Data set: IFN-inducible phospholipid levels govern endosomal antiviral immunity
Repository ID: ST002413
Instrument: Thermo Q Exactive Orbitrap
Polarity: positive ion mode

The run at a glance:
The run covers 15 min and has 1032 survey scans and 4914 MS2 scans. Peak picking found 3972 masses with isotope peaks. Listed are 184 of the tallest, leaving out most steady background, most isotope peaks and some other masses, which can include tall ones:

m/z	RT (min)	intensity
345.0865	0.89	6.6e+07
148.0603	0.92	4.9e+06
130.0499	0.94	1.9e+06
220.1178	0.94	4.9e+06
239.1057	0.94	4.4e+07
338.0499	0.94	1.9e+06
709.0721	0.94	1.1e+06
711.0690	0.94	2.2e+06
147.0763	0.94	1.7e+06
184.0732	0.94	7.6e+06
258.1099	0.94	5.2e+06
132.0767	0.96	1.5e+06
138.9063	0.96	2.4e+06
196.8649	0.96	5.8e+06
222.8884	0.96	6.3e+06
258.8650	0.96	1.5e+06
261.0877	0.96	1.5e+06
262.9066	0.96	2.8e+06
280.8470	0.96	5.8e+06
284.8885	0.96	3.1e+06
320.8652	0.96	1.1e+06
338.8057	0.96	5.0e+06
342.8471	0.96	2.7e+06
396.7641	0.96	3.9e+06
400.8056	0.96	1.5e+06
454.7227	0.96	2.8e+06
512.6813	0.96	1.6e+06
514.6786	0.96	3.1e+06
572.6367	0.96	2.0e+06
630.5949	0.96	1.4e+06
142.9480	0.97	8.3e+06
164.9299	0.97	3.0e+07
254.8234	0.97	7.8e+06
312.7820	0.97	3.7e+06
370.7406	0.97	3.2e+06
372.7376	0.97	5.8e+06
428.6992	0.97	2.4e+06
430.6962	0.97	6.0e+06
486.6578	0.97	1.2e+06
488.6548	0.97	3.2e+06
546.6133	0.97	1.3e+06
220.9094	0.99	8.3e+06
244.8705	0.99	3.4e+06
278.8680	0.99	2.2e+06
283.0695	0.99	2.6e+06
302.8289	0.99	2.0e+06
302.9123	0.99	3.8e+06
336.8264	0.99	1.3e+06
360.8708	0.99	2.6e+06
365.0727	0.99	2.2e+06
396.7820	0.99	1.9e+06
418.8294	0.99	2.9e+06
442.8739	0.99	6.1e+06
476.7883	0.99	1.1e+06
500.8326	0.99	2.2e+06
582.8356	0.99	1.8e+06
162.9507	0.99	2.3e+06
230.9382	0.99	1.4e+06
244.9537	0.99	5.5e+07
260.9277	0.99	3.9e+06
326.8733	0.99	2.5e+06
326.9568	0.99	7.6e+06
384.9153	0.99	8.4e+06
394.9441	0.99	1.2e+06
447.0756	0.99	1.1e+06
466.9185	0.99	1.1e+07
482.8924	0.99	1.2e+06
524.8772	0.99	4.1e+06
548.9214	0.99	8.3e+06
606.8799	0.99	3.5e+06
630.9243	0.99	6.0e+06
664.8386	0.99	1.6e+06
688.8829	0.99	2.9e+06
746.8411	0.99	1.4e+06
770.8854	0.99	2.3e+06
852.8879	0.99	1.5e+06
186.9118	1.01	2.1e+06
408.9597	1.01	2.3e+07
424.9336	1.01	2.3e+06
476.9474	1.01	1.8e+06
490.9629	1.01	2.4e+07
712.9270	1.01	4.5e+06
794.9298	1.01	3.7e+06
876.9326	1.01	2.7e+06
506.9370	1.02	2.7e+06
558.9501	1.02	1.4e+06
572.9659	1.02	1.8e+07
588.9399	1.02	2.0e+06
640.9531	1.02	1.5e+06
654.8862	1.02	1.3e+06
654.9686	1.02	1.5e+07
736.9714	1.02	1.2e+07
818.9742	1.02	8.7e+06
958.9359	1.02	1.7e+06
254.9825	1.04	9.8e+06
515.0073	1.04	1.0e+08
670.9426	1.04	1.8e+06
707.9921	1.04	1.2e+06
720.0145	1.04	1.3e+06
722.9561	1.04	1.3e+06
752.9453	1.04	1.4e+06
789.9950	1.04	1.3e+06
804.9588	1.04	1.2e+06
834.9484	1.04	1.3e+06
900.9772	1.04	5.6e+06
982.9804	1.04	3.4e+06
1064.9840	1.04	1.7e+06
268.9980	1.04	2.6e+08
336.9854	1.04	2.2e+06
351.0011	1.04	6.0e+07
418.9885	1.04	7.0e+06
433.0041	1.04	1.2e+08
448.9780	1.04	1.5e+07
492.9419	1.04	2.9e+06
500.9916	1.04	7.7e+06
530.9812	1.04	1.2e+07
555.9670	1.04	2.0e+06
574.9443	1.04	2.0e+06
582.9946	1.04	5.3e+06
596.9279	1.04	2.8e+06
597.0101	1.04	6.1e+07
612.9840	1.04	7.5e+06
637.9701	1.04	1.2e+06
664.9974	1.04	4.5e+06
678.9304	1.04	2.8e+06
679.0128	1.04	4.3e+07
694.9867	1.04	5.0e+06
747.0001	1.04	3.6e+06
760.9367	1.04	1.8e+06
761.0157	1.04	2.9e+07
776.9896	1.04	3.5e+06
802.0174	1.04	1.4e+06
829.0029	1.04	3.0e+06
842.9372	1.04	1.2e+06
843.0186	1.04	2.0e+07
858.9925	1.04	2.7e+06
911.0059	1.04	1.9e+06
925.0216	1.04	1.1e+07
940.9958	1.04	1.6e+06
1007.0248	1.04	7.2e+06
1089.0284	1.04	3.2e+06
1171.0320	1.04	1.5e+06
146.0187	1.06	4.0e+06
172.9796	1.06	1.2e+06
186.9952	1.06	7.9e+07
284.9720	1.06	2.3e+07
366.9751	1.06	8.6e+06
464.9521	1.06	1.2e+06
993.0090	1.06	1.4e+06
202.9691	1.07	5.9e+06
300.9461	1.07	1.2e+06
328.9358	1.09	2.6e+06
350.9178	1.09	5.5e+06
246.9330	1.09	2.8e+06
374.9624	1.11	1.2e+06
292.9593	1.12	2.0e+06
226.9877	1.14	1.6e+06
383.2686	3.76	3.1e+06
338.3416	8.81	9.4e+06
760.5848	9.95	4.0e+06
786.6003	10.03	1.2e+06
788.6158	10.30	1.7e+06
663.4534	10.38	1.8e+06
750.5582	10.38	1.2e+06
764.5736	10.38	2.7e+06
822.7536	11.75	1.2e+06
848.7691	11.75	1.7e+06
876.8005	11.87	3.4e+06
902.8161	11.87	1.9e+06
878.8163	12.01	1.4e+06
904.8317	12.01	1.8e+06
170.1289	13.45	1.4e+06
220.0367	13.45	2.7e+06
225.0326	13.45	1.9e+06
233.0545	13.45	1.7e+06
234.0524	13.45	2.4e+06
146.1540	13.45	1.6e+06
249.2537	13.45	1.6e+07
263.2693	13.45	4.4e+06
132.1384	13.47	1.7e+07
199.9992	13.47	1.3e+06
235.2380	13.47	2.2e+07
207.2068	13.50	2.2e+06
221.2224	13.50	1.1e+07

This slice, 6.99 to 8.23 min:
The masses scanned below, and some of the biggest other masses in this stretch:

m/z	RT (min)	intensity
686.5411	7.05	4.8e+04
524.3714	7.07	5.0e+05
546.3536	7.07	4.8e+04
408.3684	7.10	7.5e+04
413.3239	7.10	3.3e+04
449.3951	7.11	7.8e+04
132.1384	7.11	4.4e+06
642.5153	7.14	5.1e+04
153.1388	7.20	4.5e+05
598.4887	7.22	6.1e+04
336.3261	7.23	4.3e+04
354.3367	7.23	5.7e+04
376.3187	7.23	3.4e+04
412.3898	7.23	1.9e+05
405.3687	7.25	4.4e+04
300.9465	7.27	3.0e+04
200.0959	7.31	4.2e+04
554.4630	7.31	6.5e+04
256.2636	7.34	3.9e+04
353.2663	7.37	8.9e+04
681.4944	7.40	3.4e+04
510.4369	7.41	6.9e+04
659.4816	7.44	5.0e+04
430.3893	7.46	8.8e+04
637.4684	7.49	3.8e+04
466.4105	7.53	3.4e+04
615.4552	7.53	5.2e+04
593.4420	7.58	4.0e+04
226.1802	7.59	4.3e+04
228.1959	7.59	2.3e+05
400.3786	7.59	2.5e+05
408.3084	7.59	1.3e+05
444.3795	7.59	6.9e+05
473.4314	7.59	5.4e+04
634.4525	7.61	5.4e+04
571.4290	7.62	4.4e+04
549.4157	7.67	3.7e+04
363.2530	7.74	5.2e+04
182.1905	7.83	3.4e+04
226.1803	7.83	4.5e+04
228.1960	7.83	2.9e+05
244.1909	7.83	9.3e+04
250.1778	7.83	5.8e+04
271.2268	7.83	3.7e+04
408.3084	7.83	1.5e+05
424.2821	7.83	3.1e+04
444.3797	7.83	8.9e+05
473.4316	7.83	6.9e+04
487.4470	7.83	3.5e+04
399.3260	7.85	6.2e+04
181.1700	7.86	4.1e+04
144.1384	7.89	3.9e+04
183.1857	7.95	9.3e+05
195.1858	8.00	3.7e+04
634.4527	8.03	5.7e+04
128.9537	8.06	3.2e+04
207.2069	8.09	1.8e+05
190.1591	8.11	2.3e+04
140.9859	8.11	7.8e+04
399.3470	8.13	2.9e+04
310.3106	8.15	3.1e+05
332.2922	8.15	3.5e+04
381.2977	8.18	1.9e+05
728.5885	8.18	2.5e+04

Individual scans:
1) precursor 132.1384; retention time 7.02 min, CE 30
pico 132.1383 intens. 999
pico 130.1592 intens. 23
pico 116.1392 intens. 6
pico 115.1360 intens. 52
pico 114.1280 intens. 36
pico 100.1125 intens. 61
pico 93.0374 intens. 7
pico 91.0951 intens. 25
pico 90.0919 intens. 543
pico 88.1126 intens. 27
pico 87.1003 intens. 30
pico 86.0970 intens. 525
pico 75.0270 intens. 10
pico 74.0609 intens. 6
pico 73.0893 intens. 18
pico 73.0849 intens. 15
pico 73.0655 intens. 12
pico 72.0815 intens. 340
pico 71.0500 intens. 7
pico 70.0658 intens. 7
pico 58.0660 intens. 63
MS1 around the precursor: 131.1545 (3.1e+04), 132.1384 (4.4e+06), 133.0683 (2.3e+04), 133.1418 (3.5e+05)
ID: Ion formula C7H18NO+; adduct and structure open. (p = 1.00). Class: Organonitrogen compounds.
Peak formulas, by exact mass:
- 132.1383 C7H18NO+ (precursor)
- 114.1280 C7H16N+ loss of H2O
- 100.1125 C6H14N+ loss of CH4O
- 90.0919 C4H12NO+ loss of C3H6
- 88.1126 C5H14N+ loss of C2H4O
- 86.0970 C5H12N+ loss of C2H6O
- 72.0815 C4H10N+ loss of C3H8O
- 58.0660 C3H8N+ loss of C4H10O

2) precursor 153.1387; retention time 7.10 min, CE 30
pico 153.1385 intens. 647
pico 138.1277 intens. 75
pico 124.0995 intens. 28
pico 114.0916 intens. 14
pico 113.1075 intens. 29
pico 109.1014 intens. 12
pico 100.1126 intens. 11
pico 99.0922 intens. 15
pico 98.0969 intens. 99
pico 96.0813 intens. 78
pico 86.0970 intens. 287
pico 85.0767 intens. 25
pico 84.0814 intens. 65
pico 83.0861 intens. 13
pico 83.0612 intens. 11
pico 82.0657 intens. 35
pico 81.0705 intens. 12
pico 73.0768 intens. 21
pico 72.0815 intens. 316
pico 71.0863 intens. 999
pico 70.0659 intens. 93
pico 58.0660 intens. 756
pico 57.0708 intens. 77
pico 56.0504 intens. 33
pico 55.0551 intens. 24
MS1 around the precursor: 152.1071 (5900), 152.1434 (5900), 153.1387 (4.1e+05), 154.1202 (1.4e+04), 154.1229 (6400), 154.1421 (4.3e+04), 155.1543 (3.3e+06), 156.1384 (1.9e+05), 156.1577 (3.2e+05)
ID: Ion formula C9H17N2+; adduct and structure open. (p = 0.99).
Peak formulas, by exact mass:
- 153.1385 C9H17N2+ (precursor)
- 98.0969 C6H12N+ loss of C3H5N
- 96.0813 C6H10N+ loss of C3H7N
- 86.0970 C5H12N+ loss of C4H5N
- 84.0814 C5H10N+ loss of C4H7N
- 72.0815 C4H10N+ loss of C5H7N
- 71.0863 C5H11+ loss of C4H6N2
- 70.0659 C4H8N+ loss of C5H9N
- 58.0660 C3H8N+ loss of C6H9N
- 57.0708 C4H9+ loss of C5H8N2

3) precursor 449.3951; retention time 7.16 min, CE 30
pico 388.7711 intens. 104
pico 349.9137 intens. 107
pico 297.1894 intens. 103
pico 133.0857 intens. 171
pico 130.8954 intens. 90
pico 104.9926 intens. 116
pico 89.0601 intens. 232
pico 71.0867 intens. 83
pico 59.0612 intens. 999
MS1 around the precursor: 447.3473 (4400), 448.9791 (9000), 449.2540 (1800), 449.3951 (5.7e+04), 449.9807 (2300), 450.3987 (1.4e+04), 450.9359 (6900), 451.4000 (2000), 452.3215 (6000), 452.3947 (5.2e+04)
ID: Best ion formula, uncertain: C24H53N2O5+. Another ion of the same compound would help confirm this. (p = 0.75).
Peak formulas, by exact mass:
- 71.0867 C5H11+
- 59.0612 C2H7N2+

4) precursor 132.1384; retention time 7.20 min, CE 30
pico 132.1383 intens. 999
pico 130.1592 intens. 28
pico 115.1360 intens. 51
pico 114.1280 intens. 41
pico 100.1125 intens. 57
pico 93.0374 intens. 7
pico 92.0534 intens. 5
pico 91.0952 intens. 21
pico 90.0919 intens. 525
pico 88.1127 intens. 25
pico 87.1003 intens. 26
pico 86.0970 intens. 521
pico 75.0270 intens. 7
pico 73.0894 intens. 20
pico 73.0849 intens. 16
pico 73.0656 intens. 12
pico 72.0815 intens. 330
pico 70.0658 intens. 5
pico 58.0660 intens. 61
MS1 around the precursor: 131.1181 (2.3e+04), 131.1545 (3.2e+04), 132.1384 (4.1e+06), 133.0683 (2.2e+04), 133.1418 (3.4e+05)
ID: Ion formula C7H18NO+; adduct and structure open. (p = 1.00). Class: Organonitrogen compounds.
Peak formulas, by exact mass:
- 132.1383 C7H18NO+ (precursor)
- 114.1280 C7H16N+ loss of H2O
- 100.1125 C6H14N+ loss of CH4O
- 90.0919 C4H12NO+ loss of C3H6
- 88.1127 C5H14N+ loss of C2H4O
- 86.0970 C5H12N+ loss of C2H6O
- 72.0815 C4H10N+ loss of C3H8O
- 58.0660 C3H8N+ loss of C4H10O

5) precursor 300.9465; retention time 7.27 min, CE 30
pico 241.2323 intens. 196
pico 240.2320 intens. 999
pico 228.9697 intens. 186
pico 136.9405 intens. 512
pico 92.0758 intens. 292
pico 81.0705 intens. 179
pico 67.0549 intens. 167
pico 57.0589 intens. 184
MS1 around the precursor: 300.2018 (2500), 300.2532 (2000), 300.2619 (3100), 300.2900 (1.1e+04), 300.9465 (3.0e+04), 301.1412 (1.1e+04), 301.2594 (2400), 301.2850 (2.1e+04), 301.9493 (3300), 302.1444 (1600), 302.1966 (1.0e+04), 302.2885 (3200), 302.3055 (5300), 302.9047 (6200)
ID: By mass alone: 81.0705 C6H9+, 67.0549 C5H7+. No formula scored well. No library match. The spectrum may be mixed.

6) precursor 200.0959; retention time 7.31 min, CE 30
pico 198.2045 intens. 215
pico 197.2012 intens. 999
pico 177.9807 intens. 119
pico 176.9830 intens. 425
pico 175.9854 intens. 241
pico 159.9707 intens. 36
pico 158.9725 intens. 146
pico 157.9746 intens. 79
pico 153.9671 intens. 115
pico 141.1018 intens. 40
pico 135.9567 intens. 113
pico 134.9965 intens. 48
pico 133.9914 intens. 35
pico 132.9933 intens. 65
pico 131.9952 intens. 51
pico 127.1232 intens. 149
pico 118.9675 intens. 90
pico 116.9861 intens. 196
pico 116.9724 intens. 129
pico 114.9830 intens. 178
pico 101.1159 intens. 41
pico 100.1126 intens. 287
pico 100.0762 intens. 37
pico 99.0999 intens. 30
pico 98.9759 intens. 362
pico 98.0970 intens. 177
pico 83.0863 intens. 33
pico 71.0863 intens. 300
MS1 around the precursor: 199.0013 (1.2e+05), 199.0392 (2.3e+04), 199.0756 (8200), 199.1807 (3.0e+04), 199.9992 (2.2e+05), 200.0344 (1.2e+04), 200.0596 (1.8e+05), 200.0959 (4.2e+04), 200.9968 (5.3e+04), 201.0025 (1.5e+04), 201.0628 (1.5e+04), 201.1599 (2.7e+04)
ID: By mass alone: 98.0970 C6H12N+. No formula scored well. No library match. The spectrum may be mixed.

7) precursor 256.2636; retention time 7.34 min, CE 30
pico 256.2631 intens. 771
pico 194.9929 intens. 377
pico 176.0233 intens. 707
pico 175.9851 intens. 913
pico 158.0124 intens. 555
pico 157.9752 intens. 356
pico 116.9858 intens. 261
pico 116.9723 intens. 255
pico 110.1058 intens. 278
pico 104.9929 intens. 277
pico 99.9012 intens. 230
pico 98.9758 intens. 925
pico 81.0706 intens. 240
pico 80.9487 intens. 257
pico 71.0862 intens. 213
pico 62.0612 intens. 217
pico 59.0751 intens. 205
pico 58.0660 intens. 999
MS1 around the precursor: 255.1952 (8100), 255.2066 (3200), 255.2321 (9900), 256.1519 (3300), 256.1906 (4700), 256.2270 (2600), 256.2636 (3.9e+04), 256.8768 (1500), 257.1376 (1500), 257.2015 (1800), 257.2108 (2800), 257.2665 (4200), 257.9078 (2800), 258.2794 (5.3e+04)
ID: By mass alone: 71.0862 C5H11+. No formula scored well. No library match.

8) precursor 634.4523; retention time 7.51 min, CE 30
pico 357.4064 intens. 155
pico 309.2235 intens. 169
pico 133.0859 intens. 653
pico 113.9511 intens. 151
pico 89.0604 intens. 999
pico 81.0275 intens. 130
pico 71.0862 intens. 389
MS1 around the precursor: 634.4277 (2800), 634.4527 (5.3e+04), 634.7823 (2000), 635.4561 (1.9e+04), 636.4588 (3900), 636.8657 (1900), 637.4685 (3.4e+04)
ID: Nonoxynol-9, CCCCCCCCCc1ccc(OCCOCCOCCOCCOCCOCCOCCOCCOCCO)cc1 or a close isomer (C33H60O10, [M+NH4]+). (p = 0.91). Class: Phenol ethers.
Ranked candidates for C33H60O10 [M+NH4]+:
- Nonoxynol-9, CCCCCCCCCc1ccc(OCCOCCOCCOCCOCCOCCOCCOCCOCCO)cc1, p=0.37
- CCCCCCCCCC(COCCOCCOCCOCCOCCOCCO)OCCOCC(O)c1ccccc1, p=0.04
- not listed, p=0.59
Peak formulas, by exact mass:
- 133.0859 C6H13O3+
- 89.0604 C4H9O2+
- 71.0862 C5H11+

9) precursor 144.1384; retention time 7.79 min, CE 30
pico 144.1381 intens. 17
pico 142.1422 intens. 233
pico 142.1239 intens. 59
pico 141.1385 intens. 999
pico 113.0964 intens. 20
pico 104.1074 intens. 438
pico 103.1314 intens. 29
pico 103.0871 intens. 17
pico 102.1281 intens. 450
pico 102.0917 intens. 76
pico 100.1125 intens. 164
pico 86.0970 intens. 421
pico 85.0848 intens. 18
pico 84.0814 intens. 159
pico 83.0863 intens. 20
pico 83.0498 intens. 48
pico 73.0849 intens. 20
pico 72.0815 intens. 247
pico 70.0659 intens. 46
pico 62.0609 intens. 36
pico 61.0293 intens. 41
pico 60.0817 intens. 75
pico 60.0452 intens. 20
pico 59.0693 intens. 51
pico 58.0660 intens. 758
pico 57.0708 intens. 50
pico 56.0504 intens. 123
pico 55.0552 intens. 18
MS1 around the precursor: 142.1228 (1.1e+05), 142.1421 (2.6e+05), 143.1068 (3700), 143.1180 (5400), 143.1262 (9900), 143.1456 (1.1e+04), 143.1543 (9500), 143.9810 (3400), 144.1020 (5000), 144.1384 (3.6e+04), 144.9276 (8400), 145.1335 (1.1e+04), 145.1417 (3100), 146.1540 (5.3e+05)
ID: C8H18NO+; most likely C8H17NO as [M+H]+. No structure assigned. (p = 0.83).
Peak formulas, by exact mass:
- 144.1381 C8H18NO+ (precursor)
- 104.1074 C5H14NO+ loss of C3H4
- 102.1281 C6H16N+ loss of C2H2O
- 102.0917 C5H12NO+ loss of C3H6
- 100.1125 C6H14N+ loss of C2H4O
- 86.0970 C5H12N+ loss of C3H6O
- 84.0814 C5H10N+ loss of C3H8O
- 72.0815 C4H10N+ loss of C4H8O
- 70.0659 C4H8N+ loss of C4H10O
- 60.0817 C3H10N+ loss of C5H8O
- 58.0660 C3H8N+ loss of C5H10O
- 57.0708 C4H9+ loss of C4H9NO
- 56.0504 C3H6N+ loss of C5H12O

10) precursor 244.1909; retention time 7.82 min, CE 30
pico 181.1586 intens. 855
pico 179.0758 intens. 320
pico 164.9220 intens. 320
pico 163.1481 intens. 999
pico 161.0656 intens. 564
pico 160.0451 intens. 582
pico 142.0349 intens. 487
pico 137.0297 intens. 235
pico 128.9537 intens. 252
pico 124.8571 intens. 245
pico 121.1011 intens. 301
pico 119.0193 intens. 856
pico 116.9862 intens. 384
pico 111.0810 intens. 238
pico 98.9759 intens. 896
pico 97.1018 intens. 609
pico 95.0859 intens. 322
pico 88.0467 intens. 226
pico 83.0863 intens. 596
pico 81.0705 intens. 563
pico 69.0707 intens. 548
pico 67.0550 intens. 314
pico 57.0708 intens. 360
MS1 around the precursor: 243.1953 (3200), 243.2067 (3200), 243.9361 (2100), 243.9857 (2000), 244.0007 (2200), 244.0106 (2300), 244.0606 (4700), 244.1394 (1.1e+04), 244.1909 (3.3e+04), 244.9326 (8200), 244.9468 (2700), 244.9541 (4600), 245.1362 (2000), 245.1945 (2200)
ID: Ion formula C13H26NO3+; adduct and structure open. (p = 1.00).
Peak formulas, by exact mass:
- 181.1586 C12H21O+ loss of CH5NO2
- 163.1481 C12H19+
- 121.1011 C9H13+
- 111.0810 C7H11O+
- 97.1018 C7H13+
- 95.0859 C7H11+
- 83.0863 C6H11+
- 81.0705 C6H9+
- 69.0707 C5H9+
- 67.0550 C5H7+
- 57.0708 C4H9+

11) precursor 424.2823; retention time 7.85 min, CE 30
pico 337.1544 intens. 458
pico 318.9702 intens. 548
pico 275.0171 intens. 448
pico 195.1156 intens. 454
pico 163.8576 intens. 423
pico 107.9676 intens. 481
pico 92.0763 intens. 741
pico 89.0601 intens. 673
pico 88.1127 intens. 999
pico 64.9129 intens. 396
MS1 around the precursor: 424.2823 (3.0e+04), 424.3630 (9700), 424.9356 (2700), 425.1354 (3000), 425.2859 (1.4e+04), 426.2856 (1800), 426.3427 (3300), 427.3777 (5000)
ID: Best ion formula, uncertain: C20H43NO6P+.

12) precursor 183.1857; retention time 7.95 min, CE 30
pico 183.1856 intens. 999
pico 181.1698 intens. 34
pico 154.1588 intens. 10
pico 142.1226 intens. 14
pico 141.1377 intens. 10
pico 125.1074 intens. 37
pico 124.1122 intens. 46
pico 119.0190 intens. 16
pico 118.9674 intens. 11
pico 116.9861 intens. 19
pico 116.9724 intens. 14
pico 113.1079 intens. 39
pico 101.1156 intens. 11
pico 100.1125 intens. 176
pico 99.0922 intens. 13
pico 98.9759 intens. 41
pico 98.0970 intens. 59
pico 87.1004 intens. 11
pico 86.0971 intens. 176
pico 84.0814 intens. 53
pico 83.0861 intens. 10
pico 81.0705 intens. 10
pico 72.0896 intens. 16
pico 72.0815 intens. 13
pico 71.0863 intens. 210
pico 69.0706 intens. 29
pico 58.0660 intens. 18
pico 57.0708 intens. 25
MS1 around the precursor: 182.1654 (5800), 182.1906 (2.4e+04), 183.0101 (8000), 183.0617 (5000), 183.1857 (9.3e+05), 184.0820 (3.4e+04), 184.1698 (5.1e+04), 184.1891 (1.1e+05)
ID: Ion formula C11H23N2+; adduct and structure open. (p = 0.99).
Peak formulas, by exact mass:
- 183.1856 C11H23N2+ (precursor)
- 154.1588 C10H20N+ loss of CH3N
- 125.1074 C7H13N2+ loss of C4H10
- 124.1122 C8H14N+ loss of C3H9N
- 113.1079 C6H13N2+ loss of C5H10
- 100.1125 C6H14N+ loss of C5H9N
- 99.0922 C5H11N2+ loss of C6H12
- 98.0970 C6H12N+ loss of C5H11N
- 86.0971 C5H12N+ loss of C6H11N
- 84.0814 C5H10N+ loss of C6H13N
- 83.0861 C6H11+
- 81.0705 C6H9+
- 72.0815 C4H10N+
- 71.0863 C5H11+
- 69.0706 C5H9+
- 58.0660 C3H8N+
- 57.0708 C4H9+

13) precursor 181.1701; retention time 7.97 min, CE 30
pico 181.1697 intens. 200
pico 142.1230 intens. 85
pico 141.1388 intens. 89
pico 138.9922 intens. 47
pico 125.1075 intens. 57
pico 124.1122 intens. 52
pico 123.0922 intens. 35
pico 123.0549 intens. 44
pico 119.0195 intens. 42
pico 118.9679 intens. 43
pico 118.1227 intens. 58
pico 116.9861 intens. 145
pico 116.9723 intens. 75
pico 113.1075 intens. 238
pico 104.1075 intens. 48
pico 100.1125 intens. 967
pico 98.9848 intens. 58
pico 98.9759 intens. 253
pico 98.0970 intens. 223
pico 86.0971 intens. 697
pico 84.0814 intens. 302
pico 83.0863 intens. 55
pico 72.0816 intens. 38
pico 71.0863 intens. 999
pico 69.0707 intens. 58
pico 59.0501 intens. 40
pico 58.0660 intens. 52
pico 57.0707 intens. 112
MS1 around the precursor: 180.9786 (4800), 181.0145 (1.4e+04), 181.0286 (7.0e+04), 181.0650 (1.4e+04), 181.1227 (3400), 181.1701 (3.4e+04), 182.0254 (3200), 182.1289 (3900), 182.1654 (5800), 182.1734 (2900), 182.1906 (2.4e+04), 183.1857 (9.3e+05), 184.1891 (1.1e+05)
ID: Ion formula C11H21N2+; adduct and structure open. (p = 0.93).
Peak formulas, by exact mass:
- 181.1697 C11H21N2+ (precursor)
- 141.1388 C8H17N2+ loss of C3H4
- 125.1075 C7H13N2+ loss of C4H8
- 124.1122 C8H14N+ loss of C3H7N
- 113.1075 C6H13N2+ loss of C5H8
- 100.1125 C6H14N+ loss of C5H7N
- 98.0970 C6H12N+ loss of C5H9N
- 86.0971 C5H12N+ loss of C6H9N
- 84.0814 C5H10N+ loss of C6H11N
- 83.0863 C6H11+ loss of C5H10N2
- 71.0863 C5H11+
- 69.0707 C5H9+
- 58.0660 C3H8N+
- 57.0707 C4H9+

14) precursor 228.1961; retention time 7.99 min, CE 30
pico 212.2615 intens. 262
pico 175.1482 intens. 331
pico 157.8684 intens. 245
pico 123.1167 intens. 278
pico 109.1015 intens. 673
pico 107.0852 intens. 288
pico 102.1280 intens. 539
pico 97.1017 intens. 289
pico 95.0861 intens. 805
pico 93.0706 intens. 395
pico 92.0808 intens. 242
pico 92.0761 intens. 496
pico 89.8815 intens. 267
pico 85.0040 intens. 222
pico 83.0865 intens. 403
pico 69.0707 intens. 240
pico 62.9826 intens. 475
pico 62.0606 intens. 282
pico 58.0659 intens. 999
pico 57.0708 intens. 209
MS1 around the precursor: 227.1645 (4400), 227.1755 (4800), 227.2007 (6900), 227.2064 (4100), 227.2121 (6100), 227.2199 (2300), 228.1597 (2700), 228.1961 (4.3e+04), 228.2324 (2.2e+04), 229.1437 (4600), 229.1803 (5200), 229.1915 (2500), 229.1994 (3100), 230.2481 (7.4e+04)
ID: Best ion formula, uncertain: C13H26NO2+. (p = 0.83).
Peak formulas, by exact mass:
- 175.1482 C13H19+ loss of 2 H2O + NH3
- 123.1167 C9H15+
- 109.1015 C8H13+
- 107.0852 C8H11+
- 102.1280 C6H16N+
- 97.1017 C7H13+
- 95.0861 C7H11+
- 93.0706 C7H9+
- 83.0865 C6H11+
- 69.0707 C5H9+
- 62.0606 C2H8NO+
- 58.0659 C3H8N+
- 57.0708 C4H9+

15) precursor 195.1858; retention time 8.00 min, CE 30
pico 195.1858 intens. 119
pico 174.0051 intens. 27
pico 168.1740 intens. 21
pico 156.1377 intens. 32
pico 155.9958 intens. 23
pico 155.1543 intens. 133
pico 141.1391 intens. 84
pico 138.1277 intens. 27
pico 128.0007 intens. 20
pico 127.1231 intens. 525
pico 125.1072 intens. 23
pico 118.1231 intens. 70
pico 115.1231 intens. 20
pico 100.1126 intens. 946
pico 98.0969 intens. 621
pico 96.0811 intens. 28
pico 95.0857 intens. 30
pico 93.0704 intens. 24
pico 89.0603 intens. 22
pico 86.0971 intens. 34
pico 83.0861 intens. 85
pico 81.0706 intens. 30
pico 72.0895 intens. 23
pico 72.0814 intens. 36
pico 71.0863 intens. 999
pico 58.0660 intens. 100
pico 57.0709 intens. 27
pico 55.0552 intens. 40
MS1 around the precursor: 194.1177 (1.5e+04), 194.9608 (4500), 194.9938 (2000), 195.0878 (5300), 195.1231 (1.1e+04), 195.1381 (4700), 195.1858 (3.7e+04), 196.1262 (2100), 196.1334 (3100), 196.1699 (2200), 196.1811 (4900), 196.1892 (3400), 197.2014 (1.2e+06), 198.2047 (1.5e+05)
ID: Ion formula C12H23N2+; adduct and structure open. (p = 0.96).
Peak formulas, by exact mass:
- 195.1858 C12H23N2+ (precursor)
- 155.1543 C9H19N2+ loss of C3H4
- 141.1391 C8H17N2+ loss of C4H6
- 127.1231 C7H15N2+ loss of C5H8
- 100.1126 C6H14N+ loss of C6H9N
- 98.0969 C6H12N+ loss of C6H11N
- 83.0861 C6H11+
- 71.0863 C5H11+
- 58.0660 C3H8N+

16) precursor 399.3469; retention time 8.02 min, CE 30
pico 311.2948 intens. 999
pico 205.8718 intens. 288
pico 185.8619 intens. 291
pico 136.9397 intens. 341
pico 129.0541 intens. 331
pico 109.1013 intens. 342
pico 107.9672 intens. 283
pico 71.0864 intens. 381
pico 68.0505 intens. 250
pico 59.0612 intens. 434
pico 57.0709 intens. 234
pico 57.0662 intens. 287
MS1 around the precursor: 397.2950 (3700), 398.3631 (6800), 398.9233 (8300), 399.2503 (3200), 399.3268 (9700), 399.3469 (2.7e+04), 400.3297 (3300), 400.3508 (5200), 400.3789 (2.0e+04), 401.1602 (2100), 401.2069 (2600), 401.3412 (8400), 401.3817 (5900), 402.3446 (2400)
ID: Ion formula C24H47O4+; adduct and structure open. (p = 0.96). Class: Fatty Acyls.
Ranked candidates for C24H46O4 [M+H]+:
- Dilauroyl peroxide, CCCCCCCCCCCC(=O)OOC(=O)CCCCCCCCCCC, p=0.36
- bis(7-methyloctyl) hexanedioate, CC(C)CCCCCCOC(=O)CCCCC(=O)OCCCCCCC(C)C, p=0.05
- not listed, p=0.59
Peak formulas, by exact mass:
- 311.2948 C20H39O2+ loss of C4H8O2
- 129.0541 C6H9O3+
- 109.1013 C8H13+
- 71.0864 C5H11+
- 57.0709 C4H9+

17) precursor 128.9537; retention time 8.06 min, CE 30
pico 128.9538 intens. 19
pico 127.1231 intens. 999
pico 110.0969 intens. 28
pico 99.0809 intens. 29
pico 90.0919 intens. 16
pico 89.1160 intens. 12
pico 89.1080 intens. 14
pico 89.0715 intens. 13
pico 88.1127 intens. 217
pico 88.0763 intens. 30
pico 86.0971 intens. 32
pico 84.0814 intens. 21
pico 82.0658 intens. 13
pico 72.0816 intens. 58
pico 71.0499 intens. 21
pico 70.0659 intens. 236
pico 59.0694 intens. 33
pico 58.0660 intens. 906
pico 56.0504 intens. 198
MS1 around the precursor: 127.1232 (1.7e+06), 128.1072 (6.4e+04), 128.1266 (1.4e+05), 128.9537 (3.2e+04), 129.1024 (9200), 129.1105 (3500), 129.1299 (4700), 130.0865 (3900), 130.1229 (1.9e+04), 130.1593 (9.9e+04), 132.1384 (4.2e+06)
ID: No formula scored well. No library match.

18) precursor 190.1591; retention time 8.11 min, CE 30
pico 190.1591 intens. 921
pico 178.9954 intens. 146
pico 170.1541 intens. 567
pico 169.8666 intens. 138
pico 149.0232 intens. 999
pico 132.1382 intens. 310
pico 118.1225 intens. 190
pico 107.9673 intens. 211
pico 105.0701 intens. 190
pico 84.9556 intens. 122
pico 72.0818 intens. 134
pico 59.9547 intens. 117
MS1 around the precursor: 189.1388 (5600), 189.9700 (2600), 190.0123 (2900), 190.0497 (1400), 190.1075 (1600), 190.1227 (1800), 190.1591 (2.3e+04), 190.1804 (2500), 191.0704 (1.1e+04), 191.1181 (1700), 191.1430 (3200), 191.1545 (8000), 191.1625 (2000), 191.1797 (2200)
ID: Precursor loses HF to 170.1541. By mass alone: 170.1541 C10H20NO+, 105.0701 C8H9+. No formula scored well. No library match.

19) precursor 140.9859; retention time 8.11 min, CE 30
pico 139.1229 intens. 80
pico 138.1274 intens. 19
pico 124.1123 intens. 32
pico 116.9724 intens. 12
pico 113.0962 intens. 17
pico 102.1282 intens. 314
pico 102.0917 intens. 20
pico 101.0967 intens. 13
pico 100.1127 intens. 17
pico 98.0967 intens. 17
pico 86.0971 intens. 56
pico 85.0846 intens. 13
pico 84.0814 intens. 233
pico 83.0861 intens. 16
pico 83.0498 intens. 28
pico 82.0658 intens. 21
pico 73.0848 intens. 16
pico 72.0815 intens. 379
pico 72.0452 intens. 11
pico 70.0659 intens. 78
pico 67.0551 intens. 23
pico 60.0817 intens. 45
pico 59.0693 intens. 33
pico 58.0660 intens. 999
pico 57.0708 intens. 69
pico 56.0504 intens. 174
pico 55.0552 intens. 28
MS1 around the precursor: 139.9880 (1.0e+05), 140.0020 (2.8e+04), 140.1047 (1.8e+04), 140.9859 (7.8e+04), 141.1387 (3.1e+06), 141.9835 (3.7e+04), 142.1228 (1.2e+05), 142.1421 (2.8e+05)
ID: No formula scored well. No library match. The spectrum may be mixed.

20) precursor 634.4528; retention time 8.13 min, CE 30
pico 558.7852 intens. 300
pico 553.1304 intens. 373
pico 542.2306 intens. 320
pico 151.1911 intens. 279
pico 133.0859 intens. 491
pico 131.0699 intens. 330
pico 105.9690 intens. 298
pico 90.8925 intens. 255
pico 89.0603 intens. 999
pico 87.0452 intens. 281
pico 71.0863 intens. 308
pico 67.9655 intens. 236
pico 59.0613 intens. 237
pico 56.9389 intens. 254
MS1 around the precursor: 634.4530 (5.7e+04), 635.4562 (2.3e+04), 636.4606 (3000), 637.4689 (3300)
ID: Nonoxynol-9, CCCCCCCCCc1ccc(OCCOCCOCCOCCOCCOCCOCCOCCOCCO)cc1 or a close isomer (C33H60O10, [M+NH4]+).

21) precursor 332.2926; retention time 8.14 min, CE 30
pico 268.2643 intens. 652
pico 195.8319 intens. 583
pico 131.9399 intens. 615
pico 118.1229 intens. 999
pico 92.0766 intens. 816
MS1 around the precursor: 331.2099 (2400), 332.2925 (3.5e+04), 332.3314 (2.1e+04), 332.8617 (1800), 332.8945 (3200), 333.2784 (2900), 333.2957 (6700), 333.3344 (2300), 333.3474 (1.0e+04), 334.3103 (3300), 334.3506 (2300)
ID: Ion formula C20H39NNaO+; adduct and structure open. Another ion of the same compound would help confirm this.

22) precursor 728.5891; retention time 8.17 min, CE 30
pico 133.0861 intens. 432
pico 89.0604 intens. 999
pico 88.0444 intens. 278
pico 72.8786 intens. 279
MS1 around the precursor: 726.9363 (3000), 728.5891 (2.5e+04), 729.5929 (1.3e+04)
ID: C38H82NO11+; most likely C38H78O11 as [M+NH4]+. No structure assigned. (p = 0.71).
Ranked candidates for C38H78O11 [M+NH4]+:
- CCCCCCCCCCCCCCCCCCOCCOCCOCCOCCOCCOCCOCCOCCOCCOCCO, p=0.40
- not listed, p=0.60

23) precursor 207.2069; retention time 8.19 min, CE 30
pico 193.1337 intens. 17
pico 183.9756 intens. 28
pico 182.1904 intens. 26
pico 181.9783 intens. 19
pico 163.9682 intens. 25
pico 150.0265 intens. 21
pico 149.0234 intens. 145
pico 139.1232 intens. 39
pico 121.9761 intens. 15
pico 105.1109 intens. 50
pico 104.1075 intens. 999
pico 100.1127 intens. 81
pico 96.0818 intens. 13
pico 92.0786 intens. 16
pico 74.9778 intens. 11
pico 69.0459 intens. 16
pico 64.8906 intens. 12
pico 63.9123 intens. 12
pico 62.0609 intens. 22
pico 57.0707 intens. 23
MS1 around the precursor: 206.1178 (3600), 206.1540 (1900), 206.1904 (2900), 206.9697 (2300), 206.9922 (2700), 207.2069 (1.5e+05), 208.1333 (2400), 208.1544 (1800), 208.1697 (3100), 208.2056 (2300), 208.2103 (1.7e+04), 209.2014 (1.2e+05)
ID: Possibly a dimer of the ion at 104.1075. By mass alone: 104.1075 C5H14NO+. Commonly read as 104.1075 (choline), though other structures fit. No formula scored well. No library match.

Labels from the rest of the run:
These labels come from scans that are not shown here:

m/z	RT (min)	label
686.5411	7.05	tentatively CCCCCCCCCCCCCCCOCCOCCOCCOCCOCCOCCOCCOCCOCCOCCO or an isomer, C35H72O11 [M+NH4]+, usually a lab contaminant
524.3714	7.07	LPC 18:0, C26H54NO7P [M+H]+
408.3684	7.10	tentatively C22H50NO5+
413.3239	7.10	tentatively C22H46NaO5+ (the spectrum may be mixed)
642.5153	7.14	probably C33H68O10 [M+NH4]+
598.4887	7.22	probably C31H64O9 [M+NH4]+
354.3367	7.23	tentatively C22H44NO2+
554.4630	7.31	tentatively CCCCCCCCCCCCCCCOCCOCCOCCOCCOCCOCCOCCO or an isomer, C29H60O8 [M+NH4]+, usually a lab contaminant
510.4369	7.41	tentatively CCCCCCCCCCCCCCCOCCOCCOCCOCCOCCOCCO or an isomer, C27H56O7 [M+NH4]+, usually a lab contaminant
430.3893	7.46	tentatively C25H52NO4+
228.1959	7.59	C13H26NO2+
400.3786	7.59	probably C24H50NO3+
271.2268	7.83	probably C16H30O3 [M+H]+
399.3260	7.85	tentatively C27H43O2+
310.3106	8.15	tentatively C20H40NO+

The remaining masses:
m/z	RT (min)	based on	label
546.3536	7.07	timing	probably [M+Na]+ of the molecule that gives 524.3714 (LPC 18:0)
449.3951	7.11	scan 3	tentatively C24H53N2O5+
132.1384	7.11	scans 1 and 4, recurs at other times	C7H18NO+ (perhaps background, or a peak's tail)
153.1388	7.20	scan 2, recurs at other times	C9H17N2+ (perhaps background, or a peak's tail)
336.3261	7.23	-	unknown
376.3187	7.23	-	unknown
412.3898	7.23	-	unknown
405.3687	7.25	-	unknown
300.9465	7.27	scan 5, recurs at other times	unknown (perhaps background, or a peak's tail)
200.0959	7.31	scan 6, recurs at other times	unknown (perhaps background, or a peak's tail)
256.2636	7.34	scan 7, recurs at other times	unknown (perhaps background, or a peak's tail)
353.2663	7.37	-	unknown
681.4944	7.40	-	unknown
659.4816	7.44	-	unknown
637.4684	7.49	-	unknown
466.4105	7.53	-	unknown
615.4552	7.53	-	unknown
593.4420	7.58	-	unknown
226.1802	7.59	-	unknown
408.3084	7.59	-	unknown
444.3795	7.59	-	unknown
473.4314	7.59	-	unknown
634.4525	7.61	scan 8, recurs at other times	Nonoxynol-9 or an isomer, C33H60O10 [M+NH4]+, usually a lab contaminant (perhaps background, or a peak's tail)
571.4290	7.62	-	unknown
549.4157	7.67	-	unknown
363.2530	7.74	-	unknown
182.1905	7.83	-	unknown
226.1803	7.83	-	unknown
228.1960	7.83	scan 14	tentatively C13H26NO2+
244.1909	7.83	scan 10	C13H26NO3+
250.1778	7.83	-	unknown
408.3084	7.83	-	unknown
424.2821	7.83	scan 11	tentatively C20H43NO6P+
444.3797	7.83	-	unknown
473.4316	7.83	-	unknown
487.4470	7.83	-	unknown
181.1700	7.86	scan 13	C11H21N2+
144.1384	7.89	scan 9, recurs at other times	probably C8H17NO [M+H]+ (perhaps background, or a peak's tail)
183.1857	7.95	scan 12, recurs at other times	C11H23N2+ (perhaps background, or a peak's tail)
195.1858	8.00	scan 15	C12H23N2+
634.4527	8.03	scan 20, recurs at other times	likely Nonoxynol-9 or an isomer, C33H60O10 [M+NH4]+, usually a lab contaminant (perhaps background, or a peak's tail)
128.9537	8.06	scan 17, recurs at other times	unknown (perhaps background, or a peak's tail)
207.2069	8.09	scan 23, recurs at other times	unknown (perhaps background, or a peak's tail)
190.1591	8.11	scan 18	unknown
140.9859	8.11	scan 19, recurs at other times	unknown (perhaps background, or a peak's tail)
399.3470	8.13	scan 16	C24H47O4+
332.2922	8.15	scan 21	probably C20H39NNaO+
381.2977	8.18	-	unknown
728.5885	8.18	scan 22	probably C38H78O11 [M+NH4]+

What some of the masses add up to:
- At 7.07 min, 2 masses probably come from one molecule, LPC 18:0 (C26H54NO7P): 524.3714 [M+H]+ and 546.3536 [M+Na]+.